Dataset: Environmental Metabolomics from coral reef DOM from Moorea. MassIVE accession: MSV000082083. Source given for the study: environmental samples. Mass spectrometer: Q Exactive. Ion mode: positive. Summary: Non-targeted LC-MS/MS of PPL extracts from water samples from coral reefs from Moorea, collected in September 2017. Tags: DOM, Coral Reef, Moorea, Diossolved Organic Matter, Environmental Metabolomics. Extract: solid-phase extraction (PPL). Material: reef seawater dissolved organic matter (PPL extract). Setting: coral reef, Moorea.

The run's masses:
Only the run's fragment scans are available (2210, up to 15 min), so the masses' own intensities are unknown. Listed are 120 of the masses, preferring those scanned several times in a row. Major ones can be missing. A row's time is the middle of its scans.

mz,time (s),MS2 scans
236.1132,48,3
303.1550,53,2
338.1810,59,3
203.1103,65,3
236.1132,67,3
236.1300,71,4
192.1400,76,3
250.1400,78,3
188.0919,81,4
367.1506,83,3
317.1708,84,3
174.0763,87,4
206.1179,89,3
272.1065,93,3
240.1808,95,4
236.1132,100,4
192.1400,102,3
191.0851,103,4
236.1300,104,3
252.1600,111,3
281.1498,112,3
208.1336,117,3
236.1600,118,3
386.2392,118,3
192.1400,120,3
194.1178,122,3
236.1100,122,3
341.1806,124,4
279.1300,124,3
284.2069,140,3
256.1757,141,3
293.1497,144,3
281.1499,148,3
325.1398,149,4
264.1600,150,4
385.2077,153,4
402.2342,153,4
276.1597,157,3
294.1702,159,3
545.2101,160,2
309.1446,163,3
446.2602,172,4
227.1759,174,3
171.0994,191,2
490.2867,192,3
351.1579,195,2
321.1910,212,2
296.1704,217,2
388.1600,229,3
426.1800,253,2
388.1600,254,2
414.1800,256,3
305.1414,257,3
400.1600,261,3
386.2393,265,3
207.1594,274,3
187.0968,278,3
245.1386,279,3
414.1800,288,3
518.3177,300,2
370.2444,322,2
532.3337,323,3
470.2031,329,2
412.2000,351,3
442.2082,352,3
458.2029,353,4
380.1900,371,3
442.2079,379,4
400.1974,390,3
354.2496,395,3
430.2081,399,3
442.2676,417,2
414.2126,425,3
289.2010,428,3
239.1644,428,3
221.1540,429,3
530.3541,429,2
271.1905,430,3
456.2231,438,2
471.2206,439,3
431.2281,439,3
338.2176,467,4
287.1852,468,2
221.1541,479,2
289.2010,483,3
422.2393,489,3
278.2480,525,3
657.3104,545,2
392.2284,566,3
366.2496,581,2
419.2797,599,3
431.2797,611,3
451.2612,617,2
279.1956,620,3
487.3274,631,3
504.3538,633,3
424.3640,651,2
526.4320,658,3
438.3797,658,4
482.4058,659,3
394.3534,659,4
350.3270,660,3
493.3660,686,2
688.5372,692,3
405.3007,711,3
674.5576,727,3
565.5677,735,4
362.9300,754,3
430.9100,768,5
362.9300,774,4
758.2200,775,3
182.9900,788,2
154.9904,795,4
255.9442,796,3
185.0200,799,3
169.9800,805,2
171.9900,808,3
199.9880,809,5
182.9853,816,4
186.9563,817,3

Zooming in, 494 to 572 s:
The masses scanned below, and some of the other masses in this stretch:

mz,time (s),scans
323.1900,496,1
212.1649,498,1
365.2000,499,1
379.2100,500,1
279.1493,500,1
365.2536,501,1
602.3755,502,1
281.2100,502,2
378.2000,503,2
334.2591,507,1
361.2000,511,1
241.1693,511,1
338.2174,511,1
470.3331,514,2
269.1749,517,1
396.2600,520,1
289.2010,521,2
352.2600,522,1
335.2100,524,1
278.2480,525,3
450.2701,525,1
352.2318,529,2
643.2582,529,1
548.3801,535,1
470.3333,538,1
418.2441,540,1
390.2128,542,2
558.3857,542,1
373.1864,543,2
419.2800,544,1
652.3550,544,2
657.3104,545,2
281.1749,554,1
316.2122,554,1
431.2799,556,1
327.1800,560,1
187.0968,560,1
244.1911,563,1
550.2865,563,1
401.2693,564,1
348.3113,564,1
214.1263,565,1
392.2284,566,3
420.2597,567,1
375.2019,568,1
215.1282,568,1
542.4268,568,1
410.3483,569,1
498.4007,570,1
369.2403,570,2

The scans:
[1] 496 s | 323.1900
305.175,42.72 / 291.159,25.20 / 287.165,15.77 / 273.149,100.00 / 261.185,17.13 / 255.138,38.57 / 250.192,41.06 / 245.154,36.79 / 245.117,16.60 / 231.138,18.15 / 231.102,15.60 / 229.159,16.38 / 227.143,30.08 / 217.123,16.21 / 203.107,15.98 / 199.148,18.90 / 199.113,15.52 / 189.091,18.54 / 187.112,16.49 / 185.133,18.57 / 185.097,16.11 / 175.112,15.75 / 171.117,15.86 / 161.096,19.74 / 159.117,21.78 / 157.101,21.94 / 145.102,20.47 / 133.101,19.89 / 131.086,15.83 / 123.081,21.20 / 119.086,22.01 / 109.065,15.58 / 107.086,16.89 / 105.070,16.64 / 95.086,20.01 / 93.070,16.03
Low-mass fragments fit 171.117 C13H15+, 159.117 C12H15+, 157.101 C12H13+, 145.102 C11H13+, 133.101 C10H13+, 131.086 C10H11+, 123.081 C8H11O+, 119.086 C9H11+, 109.065 C7H9O+, 107.086 C8H11+, 105.070 C8H9+, 95.086 C7H11+, 93.070 C7H9+.

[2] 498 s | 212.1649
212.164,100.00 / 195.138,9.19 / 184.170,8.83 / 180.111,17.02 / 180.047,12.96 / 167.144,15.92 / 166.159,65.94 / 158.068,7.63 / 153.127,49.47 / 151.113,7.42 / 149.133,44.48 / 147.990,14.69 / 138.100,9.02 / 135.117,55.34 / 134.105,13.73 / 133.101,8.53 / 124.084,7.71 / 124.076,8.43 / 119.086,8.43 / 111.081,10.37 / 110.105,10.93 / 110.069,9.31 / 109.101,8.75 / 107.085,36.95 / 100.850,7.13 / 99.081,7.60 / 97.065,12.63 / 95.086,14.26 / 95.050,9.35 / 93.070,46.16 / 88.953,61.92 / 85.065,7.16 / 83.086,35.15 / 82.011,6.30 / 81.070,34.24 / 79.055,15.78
The ion is C12H22NO2+. A better scan would help confirm this. Estimated probability 0.98.
Peak assignments: m/z 212.164 C12H22NO2+ (precursor); m/z 195.138 C12H19O2+ (NH3 lost); m/z 184.170 C11H22NO+ (CO lost); m/z 167.144 C11H19O+ (CH3NO lost); m/z 166.159 C11H20N+ (CH2O2 lost); m/z 153.127 C10H17O+ (C2H5NO lost); m/z 151.113 C10H15O+ (C2H7NO lost); m/z 149.133 C11H17+ (CH5NO2 lost); m/z 135.117 C10H15+ (C2H7NO2 lost); m/z 133.101 C10H13+; m/z 124.076 C7H10NO+ (C5H12O lost); m/z 119.086 C9H11+; m/z 111.081 C7H11O+ (C5H11NO lost); m/z 109.101 C8H13+ (C4H9NO2 lost); m/z 107.085 C8H11+ (C4H11NO2 lost); m/z 99.081 C6H11O+ (C6H11NO lost); m/z 97.065 C6H9O+ (C6H13NO lost); m/z 95.086 C7H11+ (C5H11NO2 lost); m/z 95.050 C6H7O+ (C6H15NO lost); m/z 93.070 C7H9+ (C5H13NO2 lost); m/z 85.065 C5H9O+ (C7H13NO lost); m/z 83.086 C6H11+ (C6H11NO2 lost); m/z 81.070 C6H9+ (C6H13NO2 lost); m/z 79.055 C6H7+ (C6H15NO2 lost)

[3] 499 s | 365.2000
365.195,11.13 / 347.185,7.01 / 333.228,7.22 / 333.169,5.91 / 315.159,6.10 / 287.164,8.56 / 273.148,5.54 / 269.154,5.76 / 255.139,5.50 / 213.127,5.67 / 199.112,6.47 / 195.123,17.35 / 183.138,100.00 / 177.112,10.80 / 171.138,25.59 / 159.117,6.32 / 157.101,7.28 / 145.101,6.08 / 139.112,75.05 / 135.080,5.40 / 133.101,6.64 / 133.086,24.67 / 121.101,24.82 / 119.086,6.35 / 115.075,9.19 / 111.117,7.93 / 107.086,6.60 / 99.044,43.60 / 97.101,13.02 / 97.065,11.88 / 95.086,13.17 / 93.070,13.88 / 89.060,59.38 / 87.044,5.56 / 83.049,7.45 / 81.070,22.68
Low-mass fragments fit 171.138 C10H19O2+, 159.117 C12H15+, 157.101 C12H13+, 145.101 C11H13+, 139.112 C9H15O+, 135.080 C9H11O+, 133.101 C10H13+, 133.086 C6H13O3+, 121.101 C9H13+, 119.086 C9H11+, 115.075 C6H11O2+, 111.117 C8H15+, 107.086 C8H11+, 99.044 C5H7O2+, 97.101 C7H13+, 97.065 C6H9O+, 95.086 C7H11+, 93.070 C7H9+, 89.060 C4H9O2+, 87.044 C4H7O2+, 83.049 C5H7O+, 81.070 C6H9+. Often a marker: 133.086 (polyethylene glycol unit), 89.060 (polyethylene glycol unit); isomers are possible. Tentative formulas, best first: C17H33O6S+ 0.40.

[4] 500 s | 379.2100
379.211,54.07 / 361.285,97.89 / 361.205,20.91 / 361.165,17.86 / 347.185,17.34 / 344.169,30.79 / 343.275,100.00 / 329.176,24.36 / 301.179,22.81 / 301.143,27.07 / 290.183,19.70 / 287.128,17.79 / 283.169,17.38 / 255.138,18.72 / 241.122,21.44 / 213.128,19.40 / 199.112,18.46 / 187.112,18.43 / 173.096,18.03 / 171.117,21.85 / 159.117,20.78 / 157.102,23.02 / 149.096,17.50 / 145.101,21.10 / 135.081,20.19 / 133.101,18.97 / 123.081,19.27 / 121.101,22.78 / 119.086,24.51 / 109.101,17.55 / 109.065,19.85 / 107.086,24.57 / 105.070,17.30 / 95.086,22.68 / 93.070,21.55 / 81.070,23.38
Low-mass fragments fit 171.117 C13H15+, 157.102 C12H13+, 149.096 C10H13O+, 145.101 C11H13+, 135.081 C9H11O+, 133.101 C10H13+, 123.081 C8H11O+, 121.101 C9H13+, 119.086 C9H11+, 109.101 C8H13+, 109.065 C7H9O+, 107.086 C8H11+, 105.070 C8H9+, 95.086 C7H11+, 93.070 C7H9+, 81.070 C6H9+.

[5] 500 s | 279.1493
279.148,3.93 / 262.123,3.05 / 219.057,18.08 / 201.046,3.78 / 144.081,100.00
Tentatively N-[2-(1H-indol-3-yl)ethyl]-2-phenylacetamide, O=C(Cc1ccccc1)NCCc1c[nH]c2ccccc12 (C18H18N2O, [M+H]+). Estimated probability 0.65.
Chance of each structure for C18H18N2O [M+H]+: N-[2-(1H-indol-3-yl)ethyl]-2-phenylacetamide, O=C(Cc1ccccc1)NCCc1c[nH]c2ccccc12 (65%); other (35%)
Peak assignments: m/z 279.148 C18H19N2O+ (precursor); m/z 144.081 C10H10N+ (C8H9NO lost)

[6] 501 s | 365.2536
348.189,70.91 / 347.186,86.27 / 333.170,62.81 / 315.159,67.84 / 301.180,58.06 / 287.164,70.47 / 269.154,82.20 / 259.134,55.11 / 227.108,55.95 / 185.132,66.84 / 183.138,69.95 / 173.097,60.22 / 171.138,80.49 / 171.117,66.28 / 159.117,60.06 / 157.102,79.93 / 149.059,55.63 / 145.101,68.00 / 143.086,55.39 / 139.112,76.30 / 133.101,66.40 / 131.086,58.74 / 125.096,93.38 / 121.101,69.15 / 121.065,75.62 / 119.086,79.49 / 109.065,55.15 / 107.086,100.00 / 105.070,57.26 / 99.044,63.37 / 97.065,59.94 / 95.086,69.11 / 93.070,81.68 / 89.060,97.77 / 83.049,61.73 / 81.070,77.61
Ion C18H37O7+, likely [M+H]+ of C18H36O7; structure open. A better scan would help confirm this. Estimated probability 0.93.
Peak assignments: m/z 185.132 C14H17+; m/z 183.138 C11H19O2+; m/z 173.097 C12H13O+; m/z 171.138 C10H19O2+ (C8H18O5 lost); m/z 171.117 C13H15+; m/z 159.117 C12H15+; m/z 157.102 C12H13+; m/z 149.059 C9H9O2+; m/z 145.101 C11H13+; m/z 143.086 C11H11+; m/z 139.112 C9H15O+; m/z 133.101 C10H13+; m/z 131.086 C10H11+; m/z 125.096 C8H13O+; m/z 121.101 C9H13+; m/z 121.065 C8H9O+; m/z 119.086 C9H11+; m/z 109.065 C7H9O+; m/z 107.086 C8H11+; m/z 105.070 C8H9+; m/z 99.044 C5H7O2+; m/z 97.065 C6H9O+; m/z 95.086 C7H11+; m/z 93.070 C7H9+; m/z 89.060 C4H9O2+; m/z 83.049 C5H7O+; m/z 81.070 C6H9+

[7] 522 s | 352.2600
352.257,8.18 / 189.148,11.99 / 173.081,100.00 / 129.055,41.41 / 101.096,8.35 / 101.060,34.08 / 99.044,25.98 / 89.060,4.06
Low-mass fragments fit 129.055 C6H9O3+, 101.096 C6H13O+, 101.060 C5H9O2+, 99.044 C5H7O2+.

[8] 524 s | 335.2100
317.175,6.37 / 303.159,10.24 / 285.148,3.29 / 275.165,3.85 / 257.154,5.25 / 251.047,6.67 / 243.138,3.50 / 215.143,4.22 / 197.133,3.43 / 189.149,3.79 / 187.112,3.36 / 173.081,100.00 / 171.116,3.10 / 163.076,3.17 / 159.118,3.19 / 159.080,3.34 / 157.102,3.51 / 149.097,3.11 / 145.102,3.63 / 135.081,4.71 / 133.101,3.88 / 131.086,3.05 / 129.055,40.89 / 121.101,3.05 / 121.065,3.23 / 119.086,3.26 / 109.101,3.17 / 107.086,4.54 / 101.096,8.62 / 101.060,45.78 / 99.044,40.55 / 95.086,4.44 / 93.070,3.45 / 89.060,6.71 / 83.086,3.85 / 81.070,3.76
Low-mass fragments fit 129.055 C6H9O3+, 101.096 C6H13O+, 101.060 C5H9O2+, 99.044 C5H7O2+, 89.060 C4H9O2+.

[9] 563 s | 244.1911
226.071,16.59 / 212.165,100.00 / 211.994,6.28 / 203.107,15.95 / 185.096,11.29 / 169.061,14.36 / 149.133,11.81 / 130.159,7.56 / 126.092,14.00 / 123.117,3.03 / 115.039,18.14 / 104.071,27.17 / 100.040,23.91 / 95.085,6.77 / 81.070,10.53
Ion C13H26NO3+, likely [M+H]+ of C13H25NO3; structure open. Estimated probability 0.91.
Chance of each structure for C13H25NO3 [M+H]+: methyl 4-(octylamino)-4-oxobutanoate, CCCCCCCCNC(=O)CCC(=O)OC (26%); other (74%)
Peak assignments: m/z 212.165 C12H22NO2+ (CH4O lost); m/z 149.133 C11H17+; m/z 130.159 C8H20N+ (C5H6O3 lost); m/z 126.092 C7H12NO+ (C6H14O2 lost); m/z 115.039 C5H7O3+ (C8H19N lost); m/z 104.071 C4H10NO2+ (C9H16O lost); m/z 100.040 C4H6NO2+ (C9H20O lost); m/z 95.085 C7H11+ (C6H15NO3 lost); m/z 81.070 C6H9+ (C7H17NO3 lost)

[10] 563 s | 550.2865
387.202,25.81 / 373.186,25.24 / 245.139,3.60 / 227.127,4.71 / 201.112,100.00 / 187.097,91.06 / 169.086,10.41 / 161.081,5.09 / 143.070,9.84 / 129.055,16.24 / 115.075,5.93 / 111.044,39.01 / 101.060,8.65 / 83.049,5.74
Ion C25H44NO12+, likely [M+NH4]+ of C25H40O12; structure open. Estimated probability 0.99. Class: Carboxylic acids and derivatives.
Peak assignments: m/z 387.202 C19H31O8+ (C6H13NO4 lost); m/z 373.186 C18H29O8+ (C7H15NO4 lost); m/z 227.127 C12H19O4+; m/z 201.112 C10H17O4+; m/z 187.097 C9H15O4+; m/z 169.086 C9H13O3+; m/z 161.081 C7H13O4+; m/z 143.070 C7H11O3+; m/z 129.055 C6H9O3+; m/z 115.075 C6H11O2+; m/z 111.044 C6H7O2+; m/z 101.060 C5H9O2+; m/z 83.049 C5H7O+

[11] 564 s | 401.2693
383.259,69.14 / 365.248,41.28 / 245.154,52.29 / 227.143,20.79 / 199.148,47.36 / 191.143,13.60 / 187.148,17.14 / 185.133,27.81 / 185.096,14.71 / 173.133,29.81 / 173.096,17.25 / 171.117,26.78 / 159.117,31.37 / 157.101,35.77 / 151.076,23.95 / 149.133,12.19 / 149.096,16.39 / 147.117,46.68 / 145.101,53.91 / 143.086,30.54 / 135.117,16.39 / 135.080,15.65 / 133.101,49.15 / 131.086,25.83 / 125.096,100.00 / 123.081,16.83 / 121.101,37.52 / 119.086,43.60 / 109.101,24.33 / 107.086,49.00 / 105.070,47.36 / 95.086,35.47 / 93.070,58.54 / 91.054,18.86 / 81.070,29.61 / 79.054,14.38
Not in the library, but it fragments like 9-acetyl-17-hydroxy-10,14-dimethyl-20-oxahexacyclo[11.9.0.0<2,10>.0<4,9>.0<14, 19>.0<19,21>]docosane (CC(=O)C12CCCCC1CC1C3CC4OC45CC(O)CCC5(C)C3CCC12C) offset by +13.9793 = +O -H2. (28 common, 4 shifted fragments) Formula C25H36O4, [M+H]+. The scaffold is a hypothesis.
Peak assignments: m/z 383.259 C25H35O3+ (H2O lost); m/z 365.248 C25H33O2+ (2 H2O lost); m/z 227.143 C16H19O+ (C9H18O3 lost); m/z 199.148 C15H19+; m/z 191.143 C13H19O+; m/z 187.148 C14H19+; m/z 185.133 C14H17+; m/z 185.096 C13H13O+; m/z 173.133 C13H17+; m/z 173.096 C12H13O+; m/z 171.117 C13H15+; m/z 159.117 C12H15+; m/z 157.101 C12H13+; m/z 149.133 C11H17+; m/z 149.096 C10H13O+; m/z 147.117 C11H15+; m/z 145.101 C11H13+; m/z 143.086 C11H11+; m/z 135.117 C10H15+; m/z 135.080 C9H11O+; m/z 133.101 C10H13+; m/z 131.086 C10H11+; m/z 123.081 C8H11O+; m/z 121.101 C9H13+; m/z 119.086 C9H11+; m/z 109.101 C8H13+; m/z 107.086 C8H11+; m/z 105.070 C8H9+; m/z 95.086 C7H11+; m/z 93.070 C7H9+; m/z 91.054 C7H7+; m/z 81.070 C6H9+; m/z 79.054 C6H7+

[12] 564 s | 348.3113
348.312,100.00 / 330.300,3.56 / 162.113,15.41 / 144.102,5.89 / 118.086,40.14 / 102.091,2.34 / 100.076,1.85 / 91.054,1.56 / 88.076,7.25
The ion is C19H42NO4+. Estimated probability 1.00. Class: Organooxygen compounds.
Peak assignments: m/z 348.312 C19H42NO4+ (precursor); m/z 330.300 C19H40NO3+ (H2O lost); m/z 162.113 C7H16NO3+ (C12H26O lost); m/z 144.102 C7H14NO2+; m/z 118.086 C5H12NO2+; m/z 102.091 C5H12NO+; m/z 100.076 C5H10NO+; m/z 88.076 C4H10NO+

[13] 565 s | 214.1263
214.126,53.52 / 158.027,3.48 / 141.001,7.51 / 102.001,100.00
Octhilinone, CCCCCCCCn1sccc1=O; C11H19NOS, [M+H]+. No standard was run. Estimated probability 0.97.
Chance of each structure for C11H19NOS [M+H]+: Octhilinone, CCCCCCCCn1sccc1=O (97%); other (3%)
Peak assignments: m/z 214.126 C11H20NOS+ (precursor); m/z 102.001 C3H4NOS+ (C8H16 lost)

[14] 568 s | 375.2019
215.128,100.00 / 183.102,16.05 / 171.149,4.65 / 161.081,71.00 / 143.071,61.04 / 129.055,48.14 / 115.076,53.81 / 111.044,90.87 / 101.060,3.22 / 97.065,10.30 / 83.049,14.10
The ion is C18H31O8+. Estimated probability 1.00.
Peak assignments: m/z 215.128 C11H19O4+ (C7H12O4 lost); m/z 183.102 C10H15O3+ (C8H16O5 lost); m/z 161.081 C7H13O4+; m/z 143.071 C7H11O3+; m/z 129.055 C6H9O3+; m/z 115.076 C6H11O2+; m/z 111.044 C6H7O2+; m/z 97.065 C6H9O+; m/z 83.049 C5H7O+

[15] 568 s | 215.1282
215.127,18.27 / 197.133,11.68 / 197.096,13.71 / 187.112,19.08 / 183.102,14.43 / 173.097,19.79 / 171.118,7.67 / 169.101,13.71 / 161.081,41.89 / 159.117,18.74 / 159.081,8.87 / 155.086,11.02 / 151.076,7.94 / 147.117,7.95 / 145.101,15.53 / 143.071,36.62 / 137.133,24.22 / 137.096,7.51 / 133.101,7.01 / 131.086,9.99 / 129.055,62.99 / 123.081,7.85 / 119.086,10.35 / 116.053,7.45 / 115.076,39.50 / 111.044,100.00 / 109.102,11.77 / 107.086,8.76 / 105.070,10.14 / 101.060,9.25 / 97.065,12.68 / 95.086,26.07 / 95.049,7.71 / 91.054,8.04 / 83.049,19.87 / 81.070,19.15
The ion is C11H19O4+. Estimated probability 1.00.
Peak assignments: m/z 215.127 C11H19O4+ (precursor); m/z 183.102 C10H15O3+ (CH4O lost); m/z 161.081 C7H13O4+ (C4H6 lost); m/z 151.076 C9H11O2+; m/z 143.071 C7H11O3+ (C4H8O lost); m/z 137.133 C10H17+ (CH2O4 lost); m/z 137.096 C9H13O+ (C2H6O3 lost); m/z 133.101 C10H13+; m/z 131.086 C10H11+; m/z 129.055 C6H9O3+ (C5H10O lost); m/z 123.081 C8H11O+ (C3H8O3 lost); m/z 119.086 C9H11+; m/z 115.076 C6H11O2+ (C5H8O2 lost); m/z 111.044 C6H7O2+ (C5H12O2 lost); m/z 109.102 C8H13+ (C3H6O4 lost); m/z 107.086 C8H11+ (C3H8O4 lost); m/z 105.070 C8H9+; m/z 101.060 C5H9O2+ (C6H10O2 lost); m/z 97.065 C6H9O+ (C5H10O3 lost); m/z 95.086 C7H11+ (C4H8O4 lost); m/z 95.049 C6H7O+ (C5H12O3 lost); m/z 91.054 C7H7+; m/z 83.049 C5H7O+ (C6H12O3 lost); m/z 81.070 C6H9+ (C5H10O4 lost)

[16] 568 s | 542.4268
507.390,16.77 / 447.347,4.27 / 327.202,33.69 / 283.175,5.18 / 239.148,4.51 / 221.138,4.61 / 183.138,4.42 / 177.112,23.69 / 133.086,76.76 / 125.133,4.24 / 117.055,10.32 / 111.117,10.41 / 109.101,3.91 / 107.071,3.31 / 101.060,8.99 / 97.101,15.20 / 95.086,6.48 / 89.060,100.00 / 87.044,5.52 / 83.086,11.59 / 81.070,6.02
Ion C27H60NO9+, likely [M+NH4]+ of C27H56O9; structure open. Estimated probability 0.98.
Peak assignments: m/z 507.390 C27H55O8+ (H2O + NH3 lost); m/z 327.202 C14H31O8+; m/z 283.175 C12H27O7+; m/z 221.138 C10H21O5+; m/z 183.138 C11H19O2+; m/z 177.112 C8H17O4+; m/z 133.086 C6H13O3+; m/z 125.133 C9H17+; m/z 117.055 C5H9O3+; m/z 111.117 C8H15+; m/z 101.060 C5H9O2+; m/z 97.101 C7H13+; m/z 95.086 C7H11+; m/z 89.060 C4H9O2+; m/z 87.044 C4H7O2+; m/z 83.086 C6H11+; m/z 81.070 C6H9+

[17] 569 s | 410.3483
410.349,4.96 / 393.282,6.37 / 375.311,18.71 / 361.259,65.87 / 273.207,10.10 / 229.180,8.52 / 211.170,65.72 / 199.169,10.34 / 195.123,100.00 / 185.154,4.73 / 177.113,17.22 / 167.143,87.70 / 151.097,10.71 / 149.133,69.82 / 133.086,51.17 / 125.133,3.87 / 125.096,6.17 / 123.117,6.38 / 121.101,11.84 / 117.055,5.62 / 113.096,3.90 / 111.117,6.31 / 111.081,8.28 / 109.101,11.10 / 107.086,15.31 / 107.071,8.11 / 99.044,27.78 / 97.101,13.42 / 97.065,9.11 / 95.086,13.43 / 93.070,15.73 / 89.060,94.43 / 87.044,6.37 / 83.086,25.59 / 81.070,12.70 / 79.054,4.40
Ion C21H48NO6+, likely [M+NH4]+ of C21H44O6; structure open. Estimated probability 0.94.
Peak assignments: m/z 410.349 C21H48NO6+ (precursor); m/z 375.311 C21H43O5+ (H2O + NH3 lost); m/z 211.170 C13H23O2+; m/z 199.169 C12H23O2+; m/z 195.123 C8H19O5+; m/z 185.154 C11H21O2+; m/z 167.143 C11H19O+; m/z 151.097 C6H15O4+; m/z 149.133 C11H17+; m/z 125.096 C8H13O+; m/z 123.117 C9H15+; m/z 121.101 C9H13+; m/z 117.055 C5H9O3+; m/z 111.117 C8H15+; m/z 111.081 C7H11O+; m/z 109.101 C8H13+; m/z 107.086 C8H11+; m/z 107.071 C4H11O3+; m/z 99.044 C5H7O2+; m/z 97.101 C7H13+; m/z 97.065 C6H9O+; m/z 95.086 C7H11+; m/z 93.070 C7H9+; m/z 87.044 C4H7O2+; m/z 83.086 C6H11+; m/z 81.070 C6H9+; m/z 79.054 C6H7+

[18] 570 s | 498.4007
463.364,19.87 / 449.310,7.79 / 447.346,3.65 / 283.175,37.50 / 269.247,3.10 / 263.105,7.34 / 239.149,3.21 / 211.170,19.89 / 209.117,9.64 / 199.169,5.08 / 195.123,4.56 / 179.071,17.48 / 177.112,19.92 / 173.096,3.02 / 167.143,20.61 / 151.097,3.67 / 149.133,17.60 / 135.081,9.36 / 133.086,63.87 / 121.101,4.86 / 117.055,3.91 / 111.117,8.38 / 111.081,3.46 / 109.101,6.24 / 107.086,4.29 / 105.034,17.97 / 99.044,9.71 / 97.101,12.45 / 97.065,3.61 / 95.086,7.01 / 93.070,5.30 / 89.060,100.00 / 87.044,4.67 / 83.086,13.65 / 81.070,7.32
Ion C25H56NO8+, likely [M+NH4]+ of C25H52O8; structure open. Estimated probability 0.98.
Peak assignments: m/z 463.364 C25H51O7+ (H2O + NH3 lost); m/z 283.175 C12H27O7+; m/z 211.170 C13H23O2+; m/z 209.117 C12H17O3+; m/z 199.169 C12H23O2+; m/z 195.123 C8H19O5+; m/z 179.071 C10H11O3+; m/z 177.112 C8H17O4+; m/z 167.143 C11H19O+; m/z 149.133 C11H17+; m/z 135.081 C9H11O+; m/z 133.086 C6H13O3+; m/z 121.101 C9H13+; m/z 111.117 C8H15+; m/z 109.101 C8H13+; m/z 107.086 C8H11+; m/z 105.034 C7H5O+; m/z 99.044 C5H7O2+; m/z 97.101 C7H13+; m/z 95.086 C7H11+; m/z 93.070 C7H9+; m/z 89.060 C4H9O2+; m/z 87.044 C4H7O2+; m/z 83.086 C6H11+; m/z 81.070 C6H9+

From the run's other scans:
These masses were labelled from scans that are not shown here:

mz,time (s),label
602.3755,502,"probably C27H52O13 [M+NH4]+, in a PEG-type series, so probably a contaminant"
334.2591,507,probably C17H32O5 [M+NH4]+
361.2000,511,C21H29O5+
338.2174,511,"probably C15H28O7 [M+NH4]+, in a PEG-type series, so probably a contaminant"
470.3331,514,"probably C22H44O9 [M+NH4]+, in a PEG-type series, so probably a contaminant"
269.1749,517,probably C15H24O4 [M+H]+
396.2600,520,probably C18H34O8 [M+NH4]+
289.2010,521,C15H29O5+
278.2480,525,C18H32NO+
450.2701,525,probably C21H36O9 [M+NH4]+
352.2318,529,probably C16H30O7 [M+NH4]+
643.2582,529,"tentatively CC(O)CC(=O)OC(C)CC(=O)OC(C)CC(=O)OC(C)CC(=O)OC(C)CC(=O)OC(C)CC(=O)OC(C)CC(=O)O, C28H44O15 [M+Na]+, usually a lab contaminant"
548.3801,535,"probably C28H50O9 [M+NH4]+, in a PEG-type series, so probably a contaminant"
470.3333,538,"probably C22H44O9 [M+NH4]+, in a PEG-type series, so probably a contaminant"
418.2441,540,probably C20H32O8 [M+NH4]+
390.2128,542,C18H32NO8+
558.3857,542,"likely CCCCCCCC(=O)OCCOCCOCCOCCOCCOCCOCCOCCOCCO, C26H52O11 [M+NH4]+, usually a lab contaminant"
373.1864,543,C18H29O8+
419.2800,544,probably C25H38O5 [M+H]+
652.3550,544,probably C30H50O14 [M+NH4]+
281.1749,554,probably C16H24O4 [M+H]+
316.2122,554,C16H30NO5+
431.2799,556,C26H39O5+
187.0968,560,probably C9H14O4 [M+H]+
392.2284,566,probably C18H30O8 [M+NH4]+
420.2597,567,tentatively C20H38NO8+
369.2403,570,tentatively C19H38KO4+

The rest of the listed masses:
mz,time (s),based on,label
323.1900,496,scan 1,no label
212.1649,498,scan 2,probably C12H22NO2+
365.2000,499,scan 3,no label
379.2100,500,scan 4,no label
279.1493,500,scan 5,"tentatively N-[2-(1H-indol-3-yl)ethyl]-2-phenylacetamide, C18H18N2O [M+H]+"
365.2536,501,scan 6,probably C18H36O7 [M+H]+
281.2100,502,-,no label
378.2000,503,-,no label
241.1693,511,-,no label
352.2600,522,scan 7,no label
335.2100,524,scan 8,no label
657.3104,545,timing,probably [M+Na]+ of the molecule that gives 652.3550 (C30H50O14)
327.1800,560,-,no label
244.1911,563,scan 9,probably C13H25NO3 [M+H]+
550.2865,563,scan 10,probably C25H40O12 [M+NH4]+
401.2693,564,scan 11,probably C25H36O4 [M+H]+
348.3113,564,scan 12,C19H42NO4+
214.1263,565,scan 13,"Octhilinone, C11H19NOS [M+H]+, usually a lab contaminant"
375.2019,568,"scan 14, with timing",probably [M+H]+ of the molecule that gives 392.2284 (C18H30O8)
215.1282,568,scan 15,C11H19O4+
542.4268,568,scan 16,probably C27H56O9 [M+NH4]+
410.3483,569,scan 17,probably C21H44O6 [M+NH4]+
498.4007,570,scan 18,probably C25H52O8 [M+NH4]+

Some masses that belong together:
- At 544 s, 2 masses probably come from one molecule, C30H50O14: 652.3550 [M+NH4]+ and 657.3104 [M+Na]+.
- At 566 s, 2 masses probably come from one molecule, C18H30O8: 392.2284 [M+NH4]+ and 375.2019 [M+H]+.